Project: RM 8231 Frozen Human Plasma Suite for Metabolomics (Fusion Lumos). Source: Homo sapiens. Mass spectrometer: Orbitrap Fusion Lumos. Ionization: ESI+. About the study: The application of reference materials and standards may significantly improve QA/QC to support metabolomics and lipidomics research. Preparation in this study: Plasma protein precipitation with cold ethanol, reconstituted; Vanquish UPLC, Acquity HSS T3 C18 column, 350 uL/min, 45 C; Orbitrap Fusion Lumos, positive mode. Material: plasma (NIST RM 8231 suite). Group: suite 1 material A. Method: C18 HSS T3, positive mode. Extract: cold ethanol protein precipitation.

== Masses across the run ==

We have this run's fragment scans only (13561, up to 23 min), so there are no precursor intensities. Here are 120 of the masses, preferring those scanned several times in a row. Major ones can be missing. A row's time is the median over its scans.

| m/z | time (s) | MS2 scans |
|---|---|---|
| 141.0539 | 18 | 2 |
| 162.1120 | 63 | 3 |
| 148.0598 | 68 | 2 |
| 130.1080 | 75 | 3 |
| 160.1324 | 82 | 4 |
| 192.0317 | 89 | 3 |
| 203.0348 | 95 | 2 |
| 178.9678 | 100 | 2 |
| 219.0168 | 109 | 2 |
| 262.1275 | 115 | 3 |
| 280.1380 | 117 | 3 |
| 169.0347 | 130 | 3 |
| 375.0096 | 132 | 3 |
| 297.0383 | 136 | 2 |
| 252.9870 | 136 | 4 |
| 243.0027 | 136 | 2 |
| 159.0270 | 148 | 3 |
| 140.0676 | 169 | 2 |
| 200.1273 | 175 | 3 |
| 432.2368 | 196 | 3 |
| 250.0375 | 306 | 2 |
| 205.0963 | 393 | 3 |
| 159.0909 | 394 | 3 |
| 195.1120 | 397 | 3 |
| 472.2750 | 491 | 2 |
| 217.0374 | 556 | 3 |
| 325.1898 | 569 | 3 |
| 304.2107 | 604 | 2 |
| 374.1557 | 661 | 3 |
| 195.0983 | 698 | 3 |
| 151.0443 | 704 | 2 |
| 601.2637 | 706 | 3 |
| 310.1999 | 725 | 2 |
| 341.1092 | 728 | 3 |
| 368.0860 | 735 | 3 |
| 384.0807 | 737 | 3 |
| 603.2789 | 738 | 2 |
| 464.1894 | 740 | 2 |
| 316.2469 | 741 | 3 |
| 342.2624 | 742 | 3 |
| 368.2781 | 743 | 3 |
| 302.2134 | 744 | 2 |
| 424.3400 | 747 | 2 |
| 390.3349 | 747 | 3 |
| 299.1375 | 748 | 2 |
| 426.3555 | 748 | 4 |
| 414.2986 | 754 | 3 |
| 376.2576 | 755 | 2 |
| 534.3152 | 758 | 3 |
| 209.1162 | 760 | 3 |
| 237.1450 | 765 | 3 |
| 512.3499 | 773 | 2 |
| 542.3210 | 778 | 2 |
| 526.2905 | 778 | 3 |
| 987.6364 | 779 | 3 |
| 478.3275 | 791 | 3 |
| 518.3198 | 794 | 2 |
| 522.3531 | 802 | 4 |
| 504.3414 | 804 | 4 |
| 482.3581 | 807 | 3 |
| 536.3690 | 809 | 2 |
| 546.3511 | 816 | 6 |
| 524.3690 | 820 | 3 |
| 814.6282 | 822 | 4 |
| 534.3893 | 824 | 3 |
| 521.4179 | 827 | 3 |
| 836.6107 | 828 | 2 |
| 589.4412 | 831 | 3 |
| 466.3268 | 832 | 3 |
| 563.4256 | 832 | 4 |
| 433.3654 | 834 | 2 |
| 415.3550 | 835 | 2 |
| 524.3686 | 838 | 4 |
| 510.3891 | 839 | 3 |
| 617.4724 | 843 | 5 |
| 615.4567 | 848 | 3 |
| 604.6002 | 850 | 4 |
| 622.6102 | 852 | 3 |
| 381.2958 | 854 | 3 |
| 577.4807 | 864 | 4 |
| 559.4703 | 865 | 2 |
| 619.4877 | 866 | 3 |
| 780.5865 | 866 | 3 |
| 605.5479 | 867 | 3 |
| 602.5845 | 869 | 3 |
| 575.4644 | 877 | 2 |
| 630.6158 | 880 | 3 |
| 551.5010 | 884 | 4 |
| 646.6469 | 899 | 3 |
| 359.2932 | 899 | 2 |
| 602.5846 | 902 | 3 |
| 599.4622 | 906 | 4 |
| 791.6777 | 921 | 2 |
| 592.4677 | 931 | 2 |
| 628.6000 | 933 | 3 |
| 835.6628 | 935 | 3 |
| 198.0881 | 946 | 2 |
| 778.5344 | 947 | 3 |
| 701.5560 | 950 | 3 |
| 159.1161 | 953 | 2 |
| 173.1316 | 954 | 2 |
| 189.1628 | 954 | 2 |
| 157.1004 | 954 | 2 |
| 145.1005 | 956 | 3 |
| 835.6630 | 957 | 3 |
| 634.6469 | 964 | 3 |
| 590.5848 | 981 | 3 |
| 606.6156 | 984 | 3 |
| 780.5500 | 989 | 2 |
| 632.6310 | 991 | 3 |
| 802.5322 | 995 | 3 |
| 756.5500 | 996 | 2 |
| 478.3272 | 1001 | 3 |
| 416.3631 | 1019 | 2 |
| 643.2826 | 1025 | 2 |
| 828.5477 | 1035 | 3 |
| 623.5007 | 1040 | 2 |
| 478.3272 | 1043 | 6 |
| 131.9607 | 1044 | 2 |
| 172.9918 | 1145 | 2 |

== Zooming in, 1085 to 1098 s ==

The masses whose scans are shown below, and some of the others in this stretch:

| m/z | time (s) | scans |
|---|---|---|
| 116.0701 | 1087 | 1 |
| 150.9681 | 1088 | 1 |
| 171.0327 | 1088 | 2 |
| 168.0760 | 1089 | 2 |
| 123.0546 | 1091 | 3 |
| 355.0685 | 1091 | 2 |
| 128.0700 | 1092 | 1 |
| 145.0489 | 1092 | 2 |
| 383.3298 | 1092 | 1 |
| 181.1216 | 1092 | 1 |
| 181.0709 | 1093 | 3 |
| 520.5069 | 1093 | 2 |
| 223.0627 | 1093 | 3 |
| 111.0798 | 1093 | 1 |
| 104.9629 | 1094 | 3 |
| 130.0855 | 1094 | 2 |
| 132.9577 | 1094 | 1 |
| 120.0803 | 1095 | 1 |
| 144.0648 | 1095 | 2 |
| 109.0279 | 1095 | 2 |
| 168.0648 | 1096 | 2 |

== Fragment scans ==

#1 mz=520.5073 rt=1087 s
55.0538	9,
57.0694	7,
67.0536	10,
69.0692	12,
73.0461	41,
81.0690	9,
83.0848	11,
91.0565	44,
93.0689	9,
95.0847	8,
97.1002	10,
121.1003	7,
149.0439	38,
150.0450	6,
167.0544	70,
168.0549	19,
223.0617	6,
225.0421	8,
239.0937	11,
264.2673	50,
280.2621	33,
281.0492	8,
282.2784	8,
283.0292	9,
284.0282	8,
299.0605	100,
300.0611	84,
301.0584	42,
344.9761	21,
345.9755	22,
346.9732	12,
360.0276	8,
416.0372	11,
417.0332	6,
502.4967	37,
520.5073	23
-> [M+H-H2O]+ of Cer 18:1;O2/16:0, C34H67NO3 (rule-based lipid annotation). Double-bond positions are not determined.
Peak formulas, by exact mass:
  55.0538: C4H7+
  57.0694: C4H9+
  67.0536: C5H7+
  69.0692: C5H9+
  81.0690: C6H9+
  83.0848: C6H11+
  93.0689: C7H9+
  95.0847: C7H11+
  97.1002: C7H13+
  121.1003: C9H13+
  264.2673: C18H34N+
  280.2621: C18H34NO+
  520.5073: C34H66NO2+ precursor

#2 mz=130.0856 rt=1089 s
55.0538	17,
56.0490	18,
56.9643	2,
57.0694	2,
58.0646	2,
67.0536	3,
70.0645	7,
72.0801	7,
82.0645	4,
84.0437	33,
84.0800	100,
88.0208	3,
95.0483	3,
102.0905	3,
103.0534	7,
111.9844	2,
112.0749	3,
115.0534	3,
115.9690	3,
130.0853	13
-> Composition C6H12NO2+; not identified further. Confidence 1.00.
Peak formulas, by exact mass:
  55.0538: C4H7+ loss of C2H5NO2
  56.0490: C3H6N+ loss of C3H6O2
  70.0645: C4H8N+ loss of C2H4O2
  72.0801: C4H10N+ loss of C2H2O2
  84.0437: C4H6NO+ loss of C2H6O
  84.0800: C5H10N+ loss of CH2O2
  130.0853: C6H12NO2+ precursor

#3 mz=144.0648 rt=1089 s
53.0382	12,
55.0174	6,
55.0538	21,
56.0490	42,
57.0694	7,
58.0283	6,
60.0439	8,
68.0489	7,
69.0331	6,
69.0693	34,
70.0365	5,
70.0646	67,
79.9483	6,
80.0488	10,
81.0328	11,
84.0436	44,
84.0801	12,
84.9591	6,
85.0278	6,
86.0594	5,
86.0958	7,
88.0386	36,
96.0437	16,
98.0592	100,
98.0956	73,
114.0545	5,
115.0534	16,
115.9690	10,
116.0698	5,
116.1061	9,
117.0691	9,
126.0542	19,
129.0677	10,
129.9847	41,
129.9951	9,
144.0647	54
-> Composition C6H10NO3+; not identified further. Confidence 0.95.
Peak formulas, by exact mass:
  53.0382: C4H5+ loss of C2H5NO3
  55.0174: C3H3O+ loss of C3H7NO2
  55.0538: C4H7+ loss of C2H3NO3
  56.0490: C3H6N+ loss of C3H4O3
  57.0694: C4H9+ loss of C2HNO3
  58.0283: C2H4NO+ loss of C4H6O2
  60.0439: C2H6NO+ loss of C4H4O2
  68.0489: C4H6N+ loss of C2H4O3
  69.0331: C4H5O+ loss of C2H5NO2
  69.0693: C5H9+ loss of CHNO3
  70.0646: C4H8N+ loss of C2H2O3
  80.0488: C5H6N+ loss of CH2O2 + H2O
  81.0328: C5H5O+ loss of CH5NO2
  84.0436: C4H6NO+ loss of C2H4O2
  85.0278: C4H5O2+ loss of C2H5NO
  86.0594: C4H8NO+ loss of C2H2O2
  88.0386: C3H6NO2+ loss of C3H4O
  96.0437: C5H6NO+ loss of CH4O2
  98.0592: C5H8NO+ loss of CH2O2
  114.0545: C5H8NO2+ loss of CH2O
  116.0698: C5H10NO2+ loss of CO
  126.0542: C6H8NO2+ loss of H2O
  144.0647: C6H10NO3+ precursor

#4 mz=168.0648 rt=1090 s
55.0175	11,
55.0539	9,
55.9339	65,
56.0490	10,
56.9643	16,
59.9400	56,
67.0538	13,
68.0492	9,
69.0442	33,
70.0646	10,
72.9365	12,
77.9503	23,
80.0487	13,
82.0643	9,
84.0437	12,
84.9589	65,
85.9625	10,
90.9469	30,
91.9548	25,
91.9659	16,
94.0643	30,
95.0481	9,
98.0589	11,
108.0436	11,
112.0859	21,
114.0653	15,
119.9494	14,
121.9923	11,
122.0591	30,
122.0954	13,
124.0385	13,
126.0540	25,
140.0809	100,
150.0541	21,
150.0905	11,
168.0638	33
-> Ion formula probably C8H10NO3+. Some main peaks are unassigned, so the spectrum may be mixed.

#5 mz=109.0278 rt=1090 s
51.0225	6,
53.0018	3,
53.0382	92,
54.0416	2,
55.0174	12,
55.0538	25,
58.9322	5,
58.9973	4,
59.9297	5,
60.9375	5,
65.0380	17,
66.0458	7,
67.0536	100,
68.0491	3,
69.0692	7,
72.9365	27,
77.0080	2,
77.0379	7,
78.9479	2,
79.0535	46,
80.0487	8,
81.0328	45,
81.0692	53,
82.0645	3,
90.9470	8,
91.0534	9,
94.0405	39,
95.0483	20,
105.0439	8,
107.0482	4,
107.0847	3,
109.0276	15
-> Ion formula probably C6H5O2+. Some main peaks are unassigned, so the spectrum may be mixed.

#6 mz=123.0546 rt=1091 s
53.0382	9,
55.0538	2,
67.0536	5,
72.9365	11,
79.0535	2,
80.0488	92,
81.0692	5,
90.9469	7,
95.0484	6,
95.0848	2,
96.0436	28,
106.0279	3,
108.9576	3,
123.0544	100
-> Neutral formula C6H6N2O ([M+H]+); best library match Nicotinamide, SMILES NC(=O)c1cccnc1.
Peak formulas, by exact mass:
  53.0382: C4H5+ loss of C2H2N2O
  80.0488: C5H6N+ loss of HNCO
  96.0436: C5H6NO+ loss of HCN
  106.0279: C6H4NO+ loss of NH3
  123.0544: C6H7N2O+ precursor

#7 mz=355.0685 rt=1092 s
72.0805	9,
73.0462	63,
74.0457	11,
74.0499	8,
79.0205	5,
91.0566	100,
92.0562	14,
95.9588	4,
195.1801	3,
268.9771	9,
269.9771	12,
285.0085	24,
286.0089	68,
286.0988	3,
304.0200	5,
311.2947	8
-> Likely metal adduct ion. This scan alone may not settle the call. Confidence 0.95.

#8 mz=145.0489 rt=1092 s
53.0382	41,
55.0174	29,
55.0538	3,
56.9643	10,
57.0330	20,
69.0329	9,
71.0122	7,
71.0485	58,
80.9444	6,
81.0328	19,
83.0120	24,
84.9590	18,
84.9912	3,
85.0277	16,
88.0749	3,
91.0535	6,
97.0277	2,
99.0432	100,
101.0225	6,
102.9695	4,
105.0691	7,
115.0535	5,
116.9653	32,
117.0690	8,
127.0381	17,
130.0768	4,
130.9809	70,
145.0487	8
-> Composition C6H9O4+; not identified further. Possibly formed in the source. Confidence 1.00.
Peak formulas, by exact mass:
  53.0382: C4H5+ loss of C2H4O4
  55.0174: C3H3O+ loss of C3H6O3
  57.0330: C3H5O+ loss of C3H4O3
  69.0329: C4H5O+ loss of C2H4O3
  71.0122: C3H3O2+ loss of C3H6O2
  71.0485: C4H7O+ loss of C2H2O3
  81.0328: C5H5O+ loss of CH2O2 + H2O
  83.0120: C4H3O2+ loss of C2H6O2
  85.0277: C4H5O2+ loss of C2H4O2
  99.0432: C5H7O2+ loss of CH2O2
  101.0225: C4H5O3+ loss of C2H4O
  127.0381: C6H7O3+ loss of H2O
  145.0487: C6H9O4+ precursor

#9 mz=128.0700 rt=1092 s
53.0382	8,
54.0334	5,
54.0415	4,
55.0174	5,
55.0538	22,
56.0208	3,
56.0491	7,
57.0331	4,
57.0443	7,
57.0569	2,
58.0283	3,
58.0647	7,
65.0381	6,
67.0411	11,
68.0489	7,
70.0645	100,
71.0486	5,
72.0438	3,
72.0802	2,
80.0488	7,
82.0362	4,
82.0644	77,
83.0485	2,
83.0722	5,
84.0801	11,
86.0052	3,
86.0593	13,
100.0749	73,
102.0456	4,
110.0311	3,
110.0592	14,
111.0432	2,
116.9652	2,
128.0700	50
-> Composition C6H10NO2+; not identified further. Confidence 0.99.
Peak formulas, by exact mass:
  53.0382: C4H5+ loss of C2H5NO2
  54.0334: C3H4N+ loss of C3H6O2
  55.0174: C3H3O+ loss of C3H7NO
  55.0538: C4H7+ loss of C2H3NO2
  56.0491: C3H6N+ loss of C3H4O2
  58.0647: C3H8N+ loss of C3H2O2
  65.0381: C5H5+ loss of CH5NO2
  68.0489: C4H6N+ loss of C2H4O2
  70.0645: C4H8N+ loss of C2H2O2
  71.0486: C4H7O+ loss of C2H3NO
  80.0488: C5H6N+ loss of CH4O2
  82.0644: C5H8N+ loss of CH2O2
  84.0801: C5H10N+ loss of CO2
  86.0593: C4H8NO+ loss of C2H2O
  100.0749: C5H10NO+ loss of CO
  110.0592: C6H8NO+ loss of H2O
  128.0700: C6H10NO2+ precursor

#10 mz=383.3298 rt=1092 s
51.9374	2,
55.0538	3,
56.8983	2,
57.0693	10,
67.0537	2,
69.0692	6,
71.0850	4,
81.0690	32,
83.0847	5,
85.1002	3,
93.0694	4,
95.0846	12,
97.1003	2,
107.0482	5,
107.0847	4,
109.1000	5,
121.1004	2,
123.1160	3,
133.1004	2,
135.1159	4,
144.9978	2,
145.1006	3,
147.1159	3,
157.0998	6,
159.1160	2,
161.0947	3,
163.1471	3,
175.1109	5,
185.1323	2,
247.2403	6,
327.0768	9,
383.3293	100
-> [M+H]+ of C27H42O; a weak lead is 3,5-cholestadien-7-one, CC(C)CCCC(C)C1CCC2C3C(=O)C=C4C=CCCC4(C)C3CCC12C or something close to it. Confidence 0.51. Class: Steroids and steroid derivatives.
Peak formulas, by exact mass:
  55.0538: C4H7+
  57.0693: C4H9+
  67.0537: C5H7+
  69.0692: C5H9+
  71.0850: C5H11+
  81.0690: C6H9+
  83.0847: C6H11+
  85.1002: C6H13+
  93.0694: C7H9+
  95.0846: C7H11+
  97.1003: C7H13+
  107.0482: C7H7O+
  107.0847: C8H11+
  109.1000: C8H13+
  121.1004: C9H13+
  123.1160: C9H15+
  133.1004: C10H13+
  135.1159: C10H15+
  145.1006: C11H13+
  147.1159: C11H15+
  157.0998: C12H13+
  159.1160: C12H15+
  161.0947: C11H13O+
  163.1471: C12H19+
  175.1109: C12H15O+
  247.2403: C18H31+
  383.3293: C27H43O+ precursor
Candidates for C27H42O [M+H]+, with the chance of each:
  41% 3,5-cholestadien-7-one, CC(C)CCCC(C)C1CCC2C3C(=O)C=C4C=CCCC4(C)C3CCC12C
  20% CC(C)CCCC(C)C1CCC2C3=CC=C4CC(=O)CCC4(C)C3CCC21C
  6% CC(C)CCCC(C)C1CCC2C3=CC(=O)C4CC=CCC4(C)C3CCC21C
  33% other

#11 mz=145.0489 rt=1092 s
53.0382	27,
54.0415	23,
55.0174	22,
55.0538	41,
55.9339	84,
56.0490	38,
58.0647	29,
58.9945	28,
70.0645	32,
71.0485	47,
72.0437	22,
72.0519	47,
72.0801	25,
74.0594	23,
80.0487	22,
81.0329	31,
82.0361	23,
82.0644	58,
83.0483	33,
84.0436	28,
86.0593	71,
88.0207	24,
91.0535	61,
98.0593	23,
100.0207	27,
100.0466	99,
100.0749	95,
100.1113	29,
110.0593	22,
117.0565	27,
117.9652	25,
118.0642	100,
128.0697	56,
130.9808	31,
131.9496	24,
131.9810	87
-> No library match. Formula: undetermined. Losses from the precursor: CH2O2 + H2O to 81.0329, C2H2O3 to 71.0485. Low-mass fragments fit 110.0593 C6H8NO+, 91.0535 C7H7+, 84.0436 C4H6NO+, 83.0483 C5H7O+, 82.0644 C5H8N+, 81.0329 C5H5O+, 80.0487 C5H6N+, 72.0437 C3H6NO+, 71.0485 C4H7O+, 55.0538 C4H7+, 55.0174 C3H3O+, 53.0382 C4H5+.

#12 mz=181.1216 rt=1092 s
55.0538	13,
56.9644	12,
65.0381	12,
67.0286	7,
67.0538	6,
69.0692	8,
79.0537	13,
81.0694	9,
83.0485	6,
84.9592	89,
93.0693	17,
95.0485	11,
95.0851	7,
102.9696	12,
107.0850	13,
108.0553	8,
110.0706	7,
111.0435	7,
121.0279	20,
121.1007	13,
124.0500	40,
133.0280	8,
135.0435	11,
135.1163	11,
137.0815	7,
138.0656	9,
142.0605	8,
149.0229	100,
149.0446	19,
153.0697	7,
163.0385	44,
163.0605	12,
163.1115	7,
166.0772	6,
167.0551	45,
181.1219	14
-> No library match. Formula: undetermined. Losses from the precursor: CH2O2 to 135.1163, C2H4O2 to 121.1007. Low-mass fragments fit 135.1163 C10H15+, 124.0500 C5H6N3O+, 121.1007 C9H13+, 111.0435 C6H7O2+, 110.0706 C5H8N3+, 107.0850 C8H11+, 95.0851 C7H11+, 95.0485 C6H7O+, 93.0693 C7H9+, 83.0485 C5H7O+, 81.0694 C6H9+, 79.0537 C6H7+, 69.0692 C5H9+, 67.0538 C5H7+, 65.0381 C5H5+, 55.0538 C4H7+.

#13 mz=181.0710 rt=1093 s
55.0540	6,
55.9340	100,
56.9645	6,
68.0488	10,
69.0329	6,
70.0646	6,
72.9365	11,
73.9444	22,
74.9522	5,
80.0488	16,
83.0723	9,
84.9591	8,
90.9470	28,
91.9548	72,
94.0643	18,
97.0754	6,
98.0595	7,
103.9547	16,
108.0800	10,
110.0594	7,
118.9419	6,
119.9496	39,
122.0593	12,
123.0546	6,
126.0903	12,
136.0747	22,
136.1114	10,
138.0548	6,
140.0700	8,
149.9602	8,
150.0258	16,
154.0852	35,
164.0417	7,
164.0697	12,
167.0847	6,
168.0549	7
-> Ion formula probably C7H9N4O2+. This scan alone may not settle the call. Some main peaks are unassigned, so the spectrum may be mixed.

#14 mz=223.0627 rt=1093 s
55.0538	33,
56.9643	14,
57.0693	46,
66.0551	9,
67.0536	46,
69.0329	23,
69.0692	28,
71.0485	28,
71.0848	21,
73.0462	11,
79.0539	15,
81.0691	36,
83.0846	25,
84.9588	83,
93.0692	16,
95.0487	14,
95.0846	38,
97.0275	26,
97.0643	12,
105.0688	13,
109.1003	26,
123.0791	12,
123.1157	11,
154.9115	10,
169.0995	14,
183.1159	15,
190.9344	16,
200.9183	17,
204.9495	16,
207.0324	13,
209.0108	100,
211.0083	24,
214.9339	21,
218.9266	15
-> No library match. Formula: undetermined. Low-mass fragments fit 105.0688 C8H9+, 97.0643 C6H9O+, 95.0846 C7H11+, 95.0487 C6H7O+, 93.0692 C7H9+, 83.0846 C6H11+, 81.0691 C6H9+, 79.0539 C6H7+, 71.0848 C5H11+, 71.0485 C4H7O+, 69.0692 C5H9+, 69.0329 C4H5O+, 67.0536 C5H7+, 57.0693 C4H9+, 55.0538 C4H7+.

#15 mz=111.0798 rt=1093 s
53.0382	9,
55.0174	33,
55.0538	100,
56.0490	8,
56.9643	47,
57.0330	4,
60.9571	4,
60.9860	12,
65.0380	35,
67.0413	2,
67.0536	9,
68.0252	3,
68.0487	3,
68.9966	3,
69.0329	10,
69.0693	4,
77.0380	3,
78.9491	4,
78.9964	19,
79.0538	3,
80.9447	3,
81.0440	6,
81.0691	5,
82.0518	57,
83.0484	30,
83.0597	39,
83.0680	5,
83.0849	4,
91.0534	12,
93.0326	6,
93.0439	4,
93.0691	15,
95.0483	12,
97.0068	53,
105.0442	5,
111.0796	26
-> Ion C7H11O+, likely [M+H]+ of C7H10O; structure open.

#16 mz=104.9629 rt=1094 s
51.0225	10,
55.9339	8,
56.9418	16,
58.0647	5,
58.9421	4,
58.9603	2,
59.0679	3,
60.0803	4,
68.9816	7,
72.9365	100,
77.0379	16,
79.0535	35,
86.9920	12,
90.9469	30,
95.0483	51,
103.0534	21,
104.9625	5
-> Reads as iron adduct ion (FeCH5O2+). Confidence 0.97.

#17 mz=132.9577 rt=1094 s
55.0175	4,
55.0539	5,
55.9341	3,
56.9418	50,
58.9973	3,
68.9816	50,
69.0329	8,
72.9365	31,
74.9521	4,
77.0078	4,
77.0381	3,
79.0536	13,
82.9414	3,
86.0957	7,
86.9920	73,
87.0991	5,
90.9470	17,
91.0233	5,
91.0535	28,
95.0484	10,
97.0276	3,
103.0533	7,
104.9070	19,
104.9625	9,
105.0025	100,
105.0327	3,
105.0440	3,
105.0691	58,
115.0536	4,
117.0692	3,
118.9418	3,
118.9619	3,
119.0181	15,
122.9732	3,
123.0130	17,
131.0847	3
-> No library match. Formula: undetermined. Losses from the precursor: C2H2O to 90.9470, C2H4O2 to 72.9365.

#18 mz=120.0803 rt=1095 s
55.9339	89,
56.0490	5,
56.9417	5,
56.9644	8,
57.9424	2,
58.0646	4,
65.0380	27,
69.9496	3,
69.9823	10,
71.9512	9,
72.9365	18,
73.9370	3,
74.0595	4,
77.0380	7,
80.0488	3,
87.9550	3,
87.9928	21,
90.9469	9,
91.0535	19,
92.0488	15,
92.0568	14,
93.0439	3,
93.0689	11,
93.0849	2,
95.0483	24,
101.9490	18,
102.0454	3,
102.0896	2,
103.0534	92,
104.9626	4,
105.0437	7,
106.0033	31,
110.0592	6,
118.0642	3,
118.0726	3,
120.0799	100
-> Composition C8H10N+; not identified further.

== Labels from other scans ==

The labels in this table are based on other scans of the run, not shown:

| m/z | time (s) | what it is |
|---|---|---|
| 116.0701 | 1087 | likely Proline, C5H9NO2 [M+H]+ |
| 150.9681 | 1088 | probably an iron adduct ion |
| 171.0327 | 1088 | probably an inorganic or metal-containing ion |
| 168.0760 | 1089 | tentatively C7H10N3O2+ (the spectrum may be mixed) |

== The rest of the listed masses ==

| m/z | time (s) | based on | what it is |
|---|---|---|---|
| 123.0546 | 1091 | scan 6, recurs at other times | putatively Nicotinamide, C6H6N2O [M+H]+ (perhaps background, or a peak's tail) |
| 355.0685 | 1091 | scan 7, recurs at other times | probably a metal adduct ion (perhaps background, or a peak's tail) |
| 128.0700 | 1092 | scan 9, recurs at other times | C6H10NO2+ (perhaps background, or a peak's tail) |
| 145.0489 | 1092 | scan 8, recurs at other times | C6H9O4+ (perhaps background, or a peak's tail) |
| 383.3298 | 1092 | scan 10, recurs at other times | tentatively 3,5-cholestadien-7-one or an isomer, C27H42O [M+H]+ (perhaps background, or a peak's tail) |
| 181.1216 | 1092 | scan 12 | not assigned |
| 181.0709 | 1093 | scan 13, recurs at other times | tentatively C7H9N4O2+ (the spectrum may be mixed) (perhaps background, or a peak's tail) |
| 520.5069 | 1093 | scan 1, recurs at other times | Cer 18:1;O2/16:0, C34H67NO3 [M+H-H2O]+ (perhaps background, or a peak's tail) |
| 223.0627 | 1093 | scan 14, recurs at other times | not assigned (perhaps background, or a peak's tail) |
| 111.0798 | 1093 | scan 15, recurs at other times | probably C7H10O [M+H]+ (perhaps background, or a peak's tail) |
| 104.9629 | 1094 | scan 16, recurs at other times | probably an iron adduct ion (perhaps background, or a peak's tail) |
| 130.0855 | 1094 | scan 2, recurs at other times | C6H12NO2+ (perhaps background, or a peak's tail) |
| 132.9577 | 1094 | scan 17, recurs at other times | not assigned (perhaps background, or a peak's tail) |
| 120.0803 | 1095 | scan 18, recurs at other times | probably C8H10N+ (perhaps background, or a peak's tail) |
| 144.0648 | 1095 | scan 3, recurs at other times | C6H10NO3+ (perhaps background, or a peak's tail) |
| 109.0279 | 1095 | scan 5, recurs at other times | tentatively C6H5O2+ (the spectrum may be mixed) (perhaps background, or a peak's tail) |
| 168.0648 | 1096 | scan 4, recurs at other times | tentatively C8H10NO3+ (the spectrum may be mixed) (perhaps background, or a peak's tail) |